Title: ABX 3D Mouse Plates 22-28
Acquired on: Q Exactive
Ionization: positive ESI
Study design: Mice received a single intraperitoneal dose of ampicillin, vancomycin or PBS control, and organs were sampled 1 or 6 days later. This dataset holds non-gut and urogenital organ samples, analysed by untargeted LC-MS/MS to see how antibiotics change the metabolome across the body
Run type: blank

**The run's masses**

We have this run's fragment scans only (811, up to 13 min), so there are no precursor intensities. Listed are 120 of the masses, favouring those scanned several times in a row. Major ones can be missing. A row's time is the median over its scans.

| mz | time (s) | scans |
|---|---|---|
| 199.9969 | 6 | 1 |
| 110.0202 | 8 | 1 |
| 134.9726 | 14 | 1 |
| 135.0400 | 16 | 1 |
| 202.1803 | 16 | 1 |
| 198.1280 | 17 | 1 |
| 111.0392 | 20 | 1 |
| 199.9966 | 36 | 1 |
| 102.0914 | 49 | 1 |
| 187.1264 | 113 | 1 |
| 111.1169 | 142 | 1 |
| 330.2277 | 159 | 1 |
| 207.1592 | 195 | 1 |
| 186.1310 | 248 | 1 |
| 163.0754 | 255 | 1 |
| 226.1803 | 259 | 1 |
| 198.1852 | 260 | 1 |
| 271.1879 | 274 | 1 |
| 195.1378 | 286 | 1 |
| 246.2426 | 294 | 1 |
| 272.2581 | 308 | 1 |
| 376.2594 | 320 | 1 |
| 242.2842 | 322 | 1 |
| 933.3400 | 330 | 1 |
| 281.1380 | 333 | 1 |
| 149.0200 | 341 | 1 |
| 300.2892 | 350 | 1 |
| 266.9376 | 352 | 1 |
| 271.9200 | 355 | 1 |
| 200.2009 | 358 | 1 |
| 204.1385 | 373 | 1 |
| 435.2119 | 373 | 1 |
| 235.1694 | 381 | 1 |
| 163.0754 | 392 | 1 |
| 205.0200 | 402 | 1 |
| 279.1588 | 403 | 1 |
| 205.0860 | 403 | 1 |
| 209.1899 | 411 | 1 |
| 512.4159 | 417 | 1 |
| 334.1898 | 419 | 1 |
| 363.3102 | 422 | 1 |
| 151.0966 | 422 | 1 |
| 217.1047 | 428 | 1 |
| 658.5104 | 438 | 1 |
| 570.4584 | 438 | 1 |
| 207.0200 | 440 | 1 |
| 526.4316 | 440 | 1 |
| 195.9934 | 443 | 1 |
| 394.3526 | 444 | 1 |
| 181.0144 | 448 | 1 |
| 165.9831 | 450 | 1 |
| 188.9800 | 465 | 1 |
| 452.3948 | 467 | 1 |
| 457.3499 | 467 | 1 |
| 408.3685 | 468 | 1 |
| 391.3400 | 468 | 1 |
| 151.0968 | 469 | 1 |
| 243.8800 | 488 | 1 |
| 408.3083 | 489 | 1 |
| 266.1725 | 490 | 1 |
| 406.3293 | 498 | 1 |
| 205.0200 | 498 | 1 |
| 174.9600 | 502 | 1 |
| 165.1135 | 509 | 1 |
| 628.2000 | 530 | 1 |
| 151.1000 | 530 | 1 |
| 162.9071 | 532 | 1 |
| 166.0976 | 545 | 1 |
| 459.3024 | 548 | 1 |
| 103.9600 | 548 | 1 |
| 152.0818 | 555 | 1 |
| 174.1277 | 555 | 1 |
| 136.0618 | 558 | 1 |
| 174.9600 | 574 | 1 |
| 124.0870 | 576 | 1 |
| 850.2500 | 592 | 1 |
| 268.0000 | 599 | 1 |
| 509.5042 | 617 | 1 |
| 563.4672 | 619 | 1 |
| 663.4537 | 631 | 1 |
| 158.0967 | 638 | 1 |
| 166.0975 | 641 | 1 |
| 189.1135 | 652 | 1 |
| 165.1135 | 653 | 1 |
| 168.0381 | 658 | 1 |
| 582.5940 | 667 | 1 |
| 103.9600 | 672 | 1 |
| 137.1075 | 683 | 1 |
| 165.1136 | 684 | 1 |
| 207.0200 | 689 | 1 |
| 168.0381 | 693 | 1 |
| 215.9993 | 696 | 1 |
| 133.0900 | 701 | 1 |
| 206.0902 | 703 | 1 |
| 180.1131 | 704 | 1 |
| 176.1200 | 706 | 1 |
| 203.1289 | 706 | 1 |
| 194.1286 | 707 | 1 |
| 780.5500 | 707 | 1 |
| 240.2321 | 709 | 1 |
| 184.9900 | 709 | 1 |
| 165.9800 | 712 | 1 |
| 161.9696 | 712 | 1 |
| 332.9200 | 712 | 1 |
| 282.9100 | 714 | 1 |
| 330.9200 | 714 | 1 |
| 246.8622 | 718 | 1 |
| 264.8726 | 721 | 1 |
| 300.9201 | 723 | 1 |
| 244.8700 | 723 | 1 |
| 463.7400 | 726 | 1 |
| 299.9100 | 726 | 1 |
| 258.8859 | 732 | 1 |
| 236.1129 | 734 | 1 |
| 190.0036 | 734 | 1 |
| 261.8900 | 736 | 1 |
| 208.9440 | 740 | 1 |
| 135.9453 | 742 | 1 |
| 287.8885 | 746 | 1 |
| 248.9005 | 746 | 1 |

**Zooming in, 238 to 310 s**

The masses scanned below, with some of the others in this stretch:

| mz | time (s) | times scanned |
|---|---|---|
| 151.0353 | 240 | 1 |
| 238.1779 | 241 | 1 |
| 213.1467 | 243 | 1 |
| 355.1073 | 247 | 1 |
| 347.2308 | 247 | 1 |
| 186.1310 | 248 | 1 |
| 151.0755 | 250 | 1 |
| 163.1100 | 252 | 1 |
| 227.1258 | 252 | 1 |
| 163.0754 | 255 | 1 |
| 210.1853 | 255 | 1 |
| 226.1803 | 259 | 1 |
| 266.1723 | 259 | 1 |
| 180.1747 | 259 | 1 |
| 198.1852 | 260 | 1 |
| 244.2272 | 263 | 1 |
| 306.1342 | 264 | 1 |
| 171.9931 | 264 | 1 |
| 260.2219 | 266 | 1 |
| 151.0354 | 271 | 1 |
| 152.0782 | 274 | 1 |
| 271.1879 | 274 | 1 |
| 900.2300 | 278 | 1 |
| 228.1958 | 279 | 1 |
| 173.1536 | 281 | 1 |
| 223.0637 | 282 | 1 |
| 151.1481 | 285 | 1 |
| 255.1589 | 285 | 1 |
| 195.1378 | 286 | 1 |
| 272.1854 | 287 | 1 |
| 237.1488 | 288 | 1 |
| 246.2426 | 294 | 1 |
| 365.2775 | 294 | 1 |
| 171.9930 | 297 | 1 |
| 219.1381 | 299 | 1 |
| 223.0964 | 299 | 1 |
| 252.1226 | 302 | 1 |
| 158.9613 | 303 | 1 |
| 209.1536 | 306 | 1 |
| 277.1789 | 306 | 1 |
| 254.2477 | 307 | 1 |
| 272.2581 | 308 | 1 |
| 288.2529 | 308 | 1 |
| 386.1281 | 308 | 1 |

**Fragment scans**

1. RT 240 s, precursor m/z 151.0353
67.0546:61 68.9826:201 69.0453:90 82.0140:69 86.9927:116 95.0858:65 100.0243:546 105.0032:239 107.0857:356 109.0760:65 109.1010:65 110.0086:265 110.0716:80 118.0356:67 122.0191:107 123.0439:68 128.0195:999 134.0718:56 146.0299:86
Reads as magnesium adduct ion (MgC5H7N2O2+).

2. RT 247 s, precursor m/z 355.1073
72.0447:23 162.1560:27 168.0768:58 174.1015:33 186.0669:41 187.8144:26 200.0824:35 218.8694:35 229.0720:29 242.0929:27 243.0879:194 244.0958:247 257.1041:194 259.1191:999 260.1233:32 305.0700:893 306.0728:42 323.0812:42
Ion C14H19N4O5S+, likely [M+H]+ of C14H18N4O5S; structure open.
Peaks:
- 168.0768: C7H10N3O2+
- 186.0669: C10H8N3O+
- 243.0879: C12H11N4O2+
- 244.0958: C12H12N4O2+•
- 257.1041: C13H13N4O2+
- 259.1191: C13H15N4O2+ (loss of CH4O3S)
- 305.0700: C13H13N4O3S+
- 323.0812: C13H15N4O4S+ (loss of CH4O)

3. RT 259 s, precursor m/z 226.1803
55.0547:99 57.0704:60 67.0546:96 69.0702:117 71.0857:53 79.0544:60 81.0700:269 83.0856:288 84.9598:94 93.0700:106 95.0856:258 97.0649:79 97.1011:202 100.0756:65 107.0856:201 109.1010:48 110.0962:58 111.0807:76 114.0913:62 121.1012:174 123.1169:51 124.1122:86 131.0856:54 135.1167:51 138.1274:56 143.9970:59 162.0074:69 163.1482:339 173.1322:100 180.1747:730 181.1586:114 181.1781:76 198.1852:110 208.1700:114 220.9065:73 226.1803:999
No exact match. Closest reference: FA 13:1;O2 ([M+H-H2O]+ 227.1642), shifted by -0.9840 (+HN -O). 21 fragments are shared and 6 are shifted. Ion formula C13H24NO2+. The link is tentative.
Peaks:
- 55.0547: C4H7+
- 57.0704: C4H9+
- 67.0546: C5H7+
- 69.0702: C5H9+
- 71.0857: C5H11+
- 79.0544: C6H7+
- 81.0700: C6H9+
- 83.0856: C6H11+
- 93.0700: C7H9+
- 95.0856: C7H11+
- 97.0649: C6H9O+
- 97.1011: C7H13+
- 100.0756: C5H10NO+
- 107.0856: C8H11+
- 109.1010: C8H13+
- 110.0962: C7H12N+
- 111.0807: C7H11O+
- 114.0913: C6H12NO+
- 121.1012: C9H13+
- 123.1169: C9H15+
- 124.1122: C8H14N+
- 135.1167: C10H15+ (loss of C3H9NO2)
- 138.1274: C9H16N+ (loss of C4H8O2)
- 163.1482: C12H19+ (loss of CH5NO2)
- 180.1747: C12H22N+ (loss of CH2O2)
- 181.1586: C12H21O+ (loss of CH3NO)
- 226.1803: C13H24NO2+ (precursor)

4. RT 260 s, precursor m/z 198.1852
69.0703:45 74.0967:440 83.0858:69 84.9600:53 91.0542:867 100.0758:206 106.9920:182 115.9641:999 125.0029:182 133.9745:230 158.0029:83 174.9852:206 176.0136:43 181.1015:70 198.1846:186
Best ion formula, uncertain: C12H24NO+. Some main peaks are unassigned, so the spectrum may be mixed.

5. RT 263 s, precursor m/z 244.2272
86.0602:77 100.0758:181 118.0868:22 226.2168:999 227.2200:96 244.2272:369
Ion C14H30NO2+, likely [M+H]+ of C14H29NO2; structure open.
Peaks:
- 86.0602: C4H8NO+
- 100.0758: C5H10NO+
- 226.2168: C14H28NO+ (loss of H2O)
- 244.2272: C14H30NO2+ (precursor)

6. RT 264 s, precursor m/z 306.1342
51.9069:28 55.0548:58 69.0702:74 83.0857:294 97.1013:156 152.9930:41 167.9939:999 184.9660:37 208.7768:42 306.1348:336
Best ion formula, uncertain: C17H24NS2+.
Peaks:
- 55.0548: C4H7+
- 69.0702: C5H9+
- 83.0857: C6H11+
- 97.1013: C7H13+
- 167.9939: C7H6NS2+
- 306.1348: C17H24NS2+ (precursor)

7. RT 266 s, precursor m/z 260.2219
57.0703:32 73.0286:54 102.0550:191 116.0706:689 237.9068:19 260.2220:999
Ion C14H30NO3+, likely [M+H]+ of C14H29NO3; structure open.
Peaks:
- 57.0703: C4H9+
- 73.0286: C3H5O2+
- 102.0550: C4H8NO2+
- 116.0706: C5H10NO2+
- 260.2220: C14H30NO3+ (precursor)

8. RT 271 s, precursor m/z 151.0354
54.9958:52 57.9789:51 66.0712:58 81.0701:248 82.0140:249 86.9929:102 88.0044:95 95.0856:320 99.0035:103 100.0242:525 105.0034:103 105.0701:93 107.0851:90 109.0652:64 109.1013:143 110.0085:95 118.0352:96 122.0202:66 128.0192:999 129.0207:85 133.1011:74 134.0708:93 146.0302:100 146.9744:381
Reads as magnesium adduct ion (MgC5H7N2O2+).

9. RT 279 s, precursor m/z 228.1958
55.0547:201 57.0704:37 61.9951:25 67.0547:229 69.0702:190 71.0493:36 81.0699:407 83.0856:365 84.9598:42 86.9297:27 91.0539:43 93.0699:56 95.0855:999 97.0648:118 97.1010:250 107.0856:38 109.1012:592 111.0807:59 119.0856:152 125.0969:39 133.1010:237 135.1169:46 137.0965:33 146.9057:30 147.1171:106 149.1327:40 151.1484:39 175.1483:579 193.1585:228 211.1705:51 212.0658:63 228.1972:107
The ion is C13H26NO2+. Likely class: Fatty Acyls.
Peaks:
- 55.0547: C4H7+
- 67.0547: C5H7+
- 69.0702: C5H9+
- 81.0699: C6H9+
- 83.0856: C6H11+
- 91.0539: C7H7+
- 93.0699: C7H9+
- 95.0855: C7H11+
- 97.0648: C6H9O+
- 97.1010: C7H13+
- 109.1012: C8H13+
- 111.0807: C7H11O+
- 119.0856: C9H11+
- 133.1010: C10H13+
- 135.1169: C10H15+
- 147.1171: C11H15+
- 149.1327: C11H17+
- 175.1483: C13H19+ (loss of 2 H2O + NH3)
- 193.1585: C13H21O+ (loss of H2O + NH3)
- 228.1972: C13H26NO2+ (precursor)

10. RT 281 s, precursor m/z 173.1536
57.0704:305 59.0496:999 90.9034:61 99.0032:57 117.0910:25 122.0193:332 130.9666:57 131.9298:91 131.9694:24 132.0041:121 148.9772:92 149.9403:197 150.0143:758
Tentatively Heptanal propyleneglycol acetal, CCCCCCC1OCC(C)O1 (C10H20O2, [M+H]+). Some main peaks are unassigned, so the spectrum may be mixed.

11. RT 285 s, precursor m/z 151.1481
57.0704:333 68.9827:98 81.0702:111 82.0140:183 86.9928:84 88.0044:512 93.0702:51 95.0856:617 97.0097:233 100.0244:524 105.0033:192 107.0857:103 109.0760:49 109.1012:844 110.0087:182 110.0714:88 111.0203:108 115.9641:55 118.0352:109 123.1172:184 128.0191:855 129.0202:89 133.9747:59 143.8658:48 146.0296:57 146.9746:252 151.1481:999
Best ion formula, uncertain: C11H19+.

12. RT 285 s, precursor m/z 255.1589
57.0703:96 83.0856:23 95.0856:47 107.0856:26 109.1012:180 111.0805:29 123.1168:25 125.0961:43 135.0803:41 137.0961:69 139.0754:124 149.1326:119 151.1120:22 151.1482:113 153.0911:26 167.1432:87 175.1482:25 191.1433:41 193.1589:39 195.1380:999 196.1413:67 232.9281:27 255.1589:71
The ion is C14H23O4+.
Peaks:
- 57.0703: C4H9+
- 95.0856: C7H11+
- 109.1012: C8H13+
- 125.0961: C8H13O+
- 135.0803: C9H11O+
- 137.0961: C9H13O+
- 139.0754: C8H11O2+
- 149.1326: C11H17+
- 151.1482: C11H19+
- 167.1432: C11H19O+ (loss of C3H4O3)
- 191.1433: C13H19O+ (loss of CH2O2 + H2O)
- 195.1380: C12H19O2+ (loss of C2H4O2)
- 255.1589: C14H23O4+ (precursor)

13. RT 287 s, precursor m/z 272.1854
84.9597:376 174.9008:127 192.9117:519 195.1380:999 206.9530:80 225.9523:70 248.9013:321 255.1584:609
Best ion formula, uncertain: C14H26NO4+. This ion alone may not settle the call.
Peaks:
- 195.1380: C12H19O2+ (loss of C2H7NO2)
- 255.1584: C14H23O4+ (loss of NH3)

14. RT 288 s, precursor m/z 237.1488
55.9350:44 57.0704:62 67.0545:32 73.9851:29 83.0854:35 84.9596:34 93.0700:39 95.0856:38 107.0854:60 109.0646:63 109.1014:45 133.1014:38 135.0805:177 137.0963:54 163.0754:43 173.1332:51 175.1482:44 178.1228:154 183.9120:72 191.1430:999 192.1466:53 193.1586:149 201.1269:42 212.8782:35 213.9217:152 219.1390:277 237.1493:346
The ion is C14H21O3+.
Peaks:
- 57.0704: C4H9+
- 107.0854: C8H11+
- 109.0646: C7H9O+
- 109.1014: C8H13+
- 135.0805: C9H11O+
- 137.0963: C9H13O+
- 163.0754: C10H11O2+ (loss of C4H10O)
- 173.1332: C13H17+ (loss of CH2O2 + H2O)
- 175.1482: C13H19+ (loss of CH2O3)
- 191.1430: C13H19O+ (loss of CH2O2)
- 193.1586: C13H21O+ (loss of CO2)
- 201.1269: C14H17O+ (loss of 2 H2O)
- 219.1390: C14H19O2+ (loss of H2O)
- 237.1493: C14H21O3+ (precursor)

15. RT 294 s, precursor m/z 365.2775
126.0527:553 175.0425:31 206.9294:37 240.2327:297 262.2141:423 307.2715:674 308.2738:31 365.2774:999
Lauramidopropyl betaine, CCCCCCCCCCCC(=O)NCCC[N+](C)(C)CC(=O)[O-] or a close isomer (C19H38N2O3, [M+Na]+). Likely class: Carboxylic acids and derivatives.
Peaks:
- 126.0527: C4H9NNaO2+
- 240.2327: C15H30NO+
- 262.2141: C15H29NNaO+
- 307.2715: C17H36N2NaO+ (loss of C2H2O2)
- 365.2774: C19H38N2NaO3+ (precursor)

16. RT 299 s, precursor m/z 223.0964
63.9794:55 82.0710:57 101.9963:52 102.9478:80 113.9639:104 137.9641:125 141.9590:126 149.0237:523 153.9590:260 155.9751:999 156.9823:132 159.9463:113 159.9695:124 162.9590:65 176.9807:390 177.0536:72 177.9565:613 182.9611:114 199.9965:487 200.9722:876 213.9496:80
Best ion formula, uncertain: C12H15O4+. This ion alone may not settle the call. Some main peaks are unassigned, so the spectrum may be mixed.

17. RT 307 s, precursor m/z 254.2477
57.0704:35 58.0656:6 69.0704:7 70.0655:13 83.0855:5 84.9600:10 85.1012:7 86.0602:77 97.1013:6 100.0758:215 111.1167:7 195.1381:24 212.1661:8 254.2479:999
The ion is C16H32NO+.
Peaks:
- 57.0704: C4H9+
- 70.0655: C4H8N+
- 86.0602: C4H8NO+
- 100.0758: C5H10NO+
- 254.2479: C16H32NO+ (precursor)

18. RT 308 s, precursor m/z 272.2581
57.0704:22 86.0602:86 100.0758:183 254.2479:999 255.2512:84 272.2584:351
Ion C16H34NO2+, likely [M+H]+ of C16H33NO2; structure open.
Candidates for C16H33NO2 [M+H]+, with the chance of each:
- 11% CCCCCCCCCCCCN1CCOC(O)C1 (in silico)
- 89% none of these
Peaks:
- 86.0602: C4H8NO+
- 100.0758: C5H10NO+
- 254.2479: C16H32NO+ (loss of H2O)
- 272.2584: C16H34NO2+ (precursor)

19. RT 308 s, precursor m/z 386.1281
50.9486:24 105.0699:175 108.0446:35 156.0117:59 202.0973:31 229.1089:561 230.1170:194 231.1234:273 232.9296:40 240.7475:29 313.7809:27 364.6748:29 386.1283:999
Ion C18H20N5O3S+, likely [M+H]+ of C18H19N5O3S; structure open.
Peaks:
- 105.0699: C8H9+
- 108.0446: C6H6NO+
- 156.0117: C6H6NO2S+
- 202.0973: C11H12N3O+
- 229.1089: C12H13N4O+
- 230.1170: C14H16NO2+
- 231.1234: C12H15N4O+
- 386.1283: C18H20N5O3S+ (precursor)

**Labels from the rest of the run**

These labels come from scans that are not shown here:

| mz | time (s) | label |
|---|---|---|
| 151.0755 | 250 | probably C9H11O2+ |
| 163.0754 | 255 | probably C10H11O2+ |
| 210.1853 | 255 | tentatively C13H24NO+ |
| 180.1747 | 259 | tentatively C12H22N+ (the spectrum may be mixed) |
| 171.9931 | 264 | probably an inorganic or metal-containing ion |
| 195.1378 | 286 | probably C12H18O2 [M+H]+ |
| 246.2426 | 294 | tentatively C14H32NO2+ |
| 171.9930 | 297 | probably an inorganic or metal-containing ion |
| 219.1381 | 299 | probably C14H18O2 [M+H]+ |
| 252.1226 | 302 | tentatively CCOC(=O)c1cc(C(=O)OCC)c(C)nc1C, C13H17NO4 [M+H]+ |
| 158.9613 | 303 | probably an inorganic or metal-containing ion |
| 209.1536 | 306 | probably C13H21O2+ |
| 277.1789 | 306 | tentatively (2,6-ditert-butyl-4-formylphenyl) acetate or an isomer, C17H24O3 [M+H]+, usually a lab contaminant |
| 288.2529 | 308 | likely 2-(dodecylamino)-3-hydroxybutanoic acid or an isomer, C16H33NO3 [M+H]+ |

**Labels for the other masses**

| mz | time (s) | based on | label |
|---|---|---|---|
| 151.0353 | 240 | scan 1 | probably a magnesium adduct ion |
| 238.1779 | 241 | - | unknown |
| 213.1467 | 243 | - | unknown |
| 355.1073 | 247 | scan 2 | probably C14H18N4O5S [M+H]+ |
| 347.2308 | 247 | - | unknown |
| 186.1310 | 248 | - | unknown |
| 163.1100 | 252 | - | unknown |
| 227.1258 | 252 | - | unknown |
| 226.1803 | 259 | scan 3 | C13H24NO2+ |
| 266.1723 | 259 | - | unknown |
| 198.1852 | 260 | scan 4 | tentatively C12H24NO+ (the spectrum may be mixed) |
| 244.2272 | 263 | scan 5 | probably C14H29NO2 [M+H]+ |
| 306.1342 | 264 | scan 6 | tentatively C17H24NS2+ |
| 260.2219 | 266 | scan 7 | probably C14H29NO3 [M+H]+ |
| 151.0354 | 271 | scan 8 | probably a magnesium adduct ion |
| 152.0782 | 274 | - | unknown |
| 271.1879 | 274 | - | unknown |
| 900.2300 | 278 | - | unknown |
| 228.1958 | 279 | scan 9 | C13H26NO2+ |
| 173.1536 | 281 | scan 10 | tentatively Heptanal propyleneglycol acetal, C10H20O2 [M+H]+ (the spectrum may be mixed) |
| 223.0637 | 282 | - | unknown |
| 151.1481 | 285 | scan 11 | tentatively C11H19+ |
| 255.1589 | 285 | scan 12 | C14H23O4+ |
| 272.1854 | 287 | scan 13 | tentatively C14H26NO4+ |
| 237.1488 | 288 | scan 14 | C14H21O3+ |
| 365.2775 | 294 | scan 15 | Lauramidopropyl betaine or an isomer, C19H38N2O3 [M+Na]+, usually a lab contaminant |
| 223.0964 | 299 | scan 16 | tentatively C12H15O4+ (the spectrum may be mixed) |
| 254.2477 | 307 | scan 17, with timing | probably [M+H-H2O]+ of the molecule that gives 272.2581 (C16H33NO2) |
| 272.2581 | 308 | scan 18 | probably C16H33NO2 [M+H]+ |
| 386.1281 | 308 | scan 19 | probably C18H19N5O3S [M+H]+ |

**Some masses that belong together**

- At 308 s, 2 masses probably come from one molecule, C16H33NO2: 272.2581 [M+H]+ and 254.2477 [M+H-H2O]+.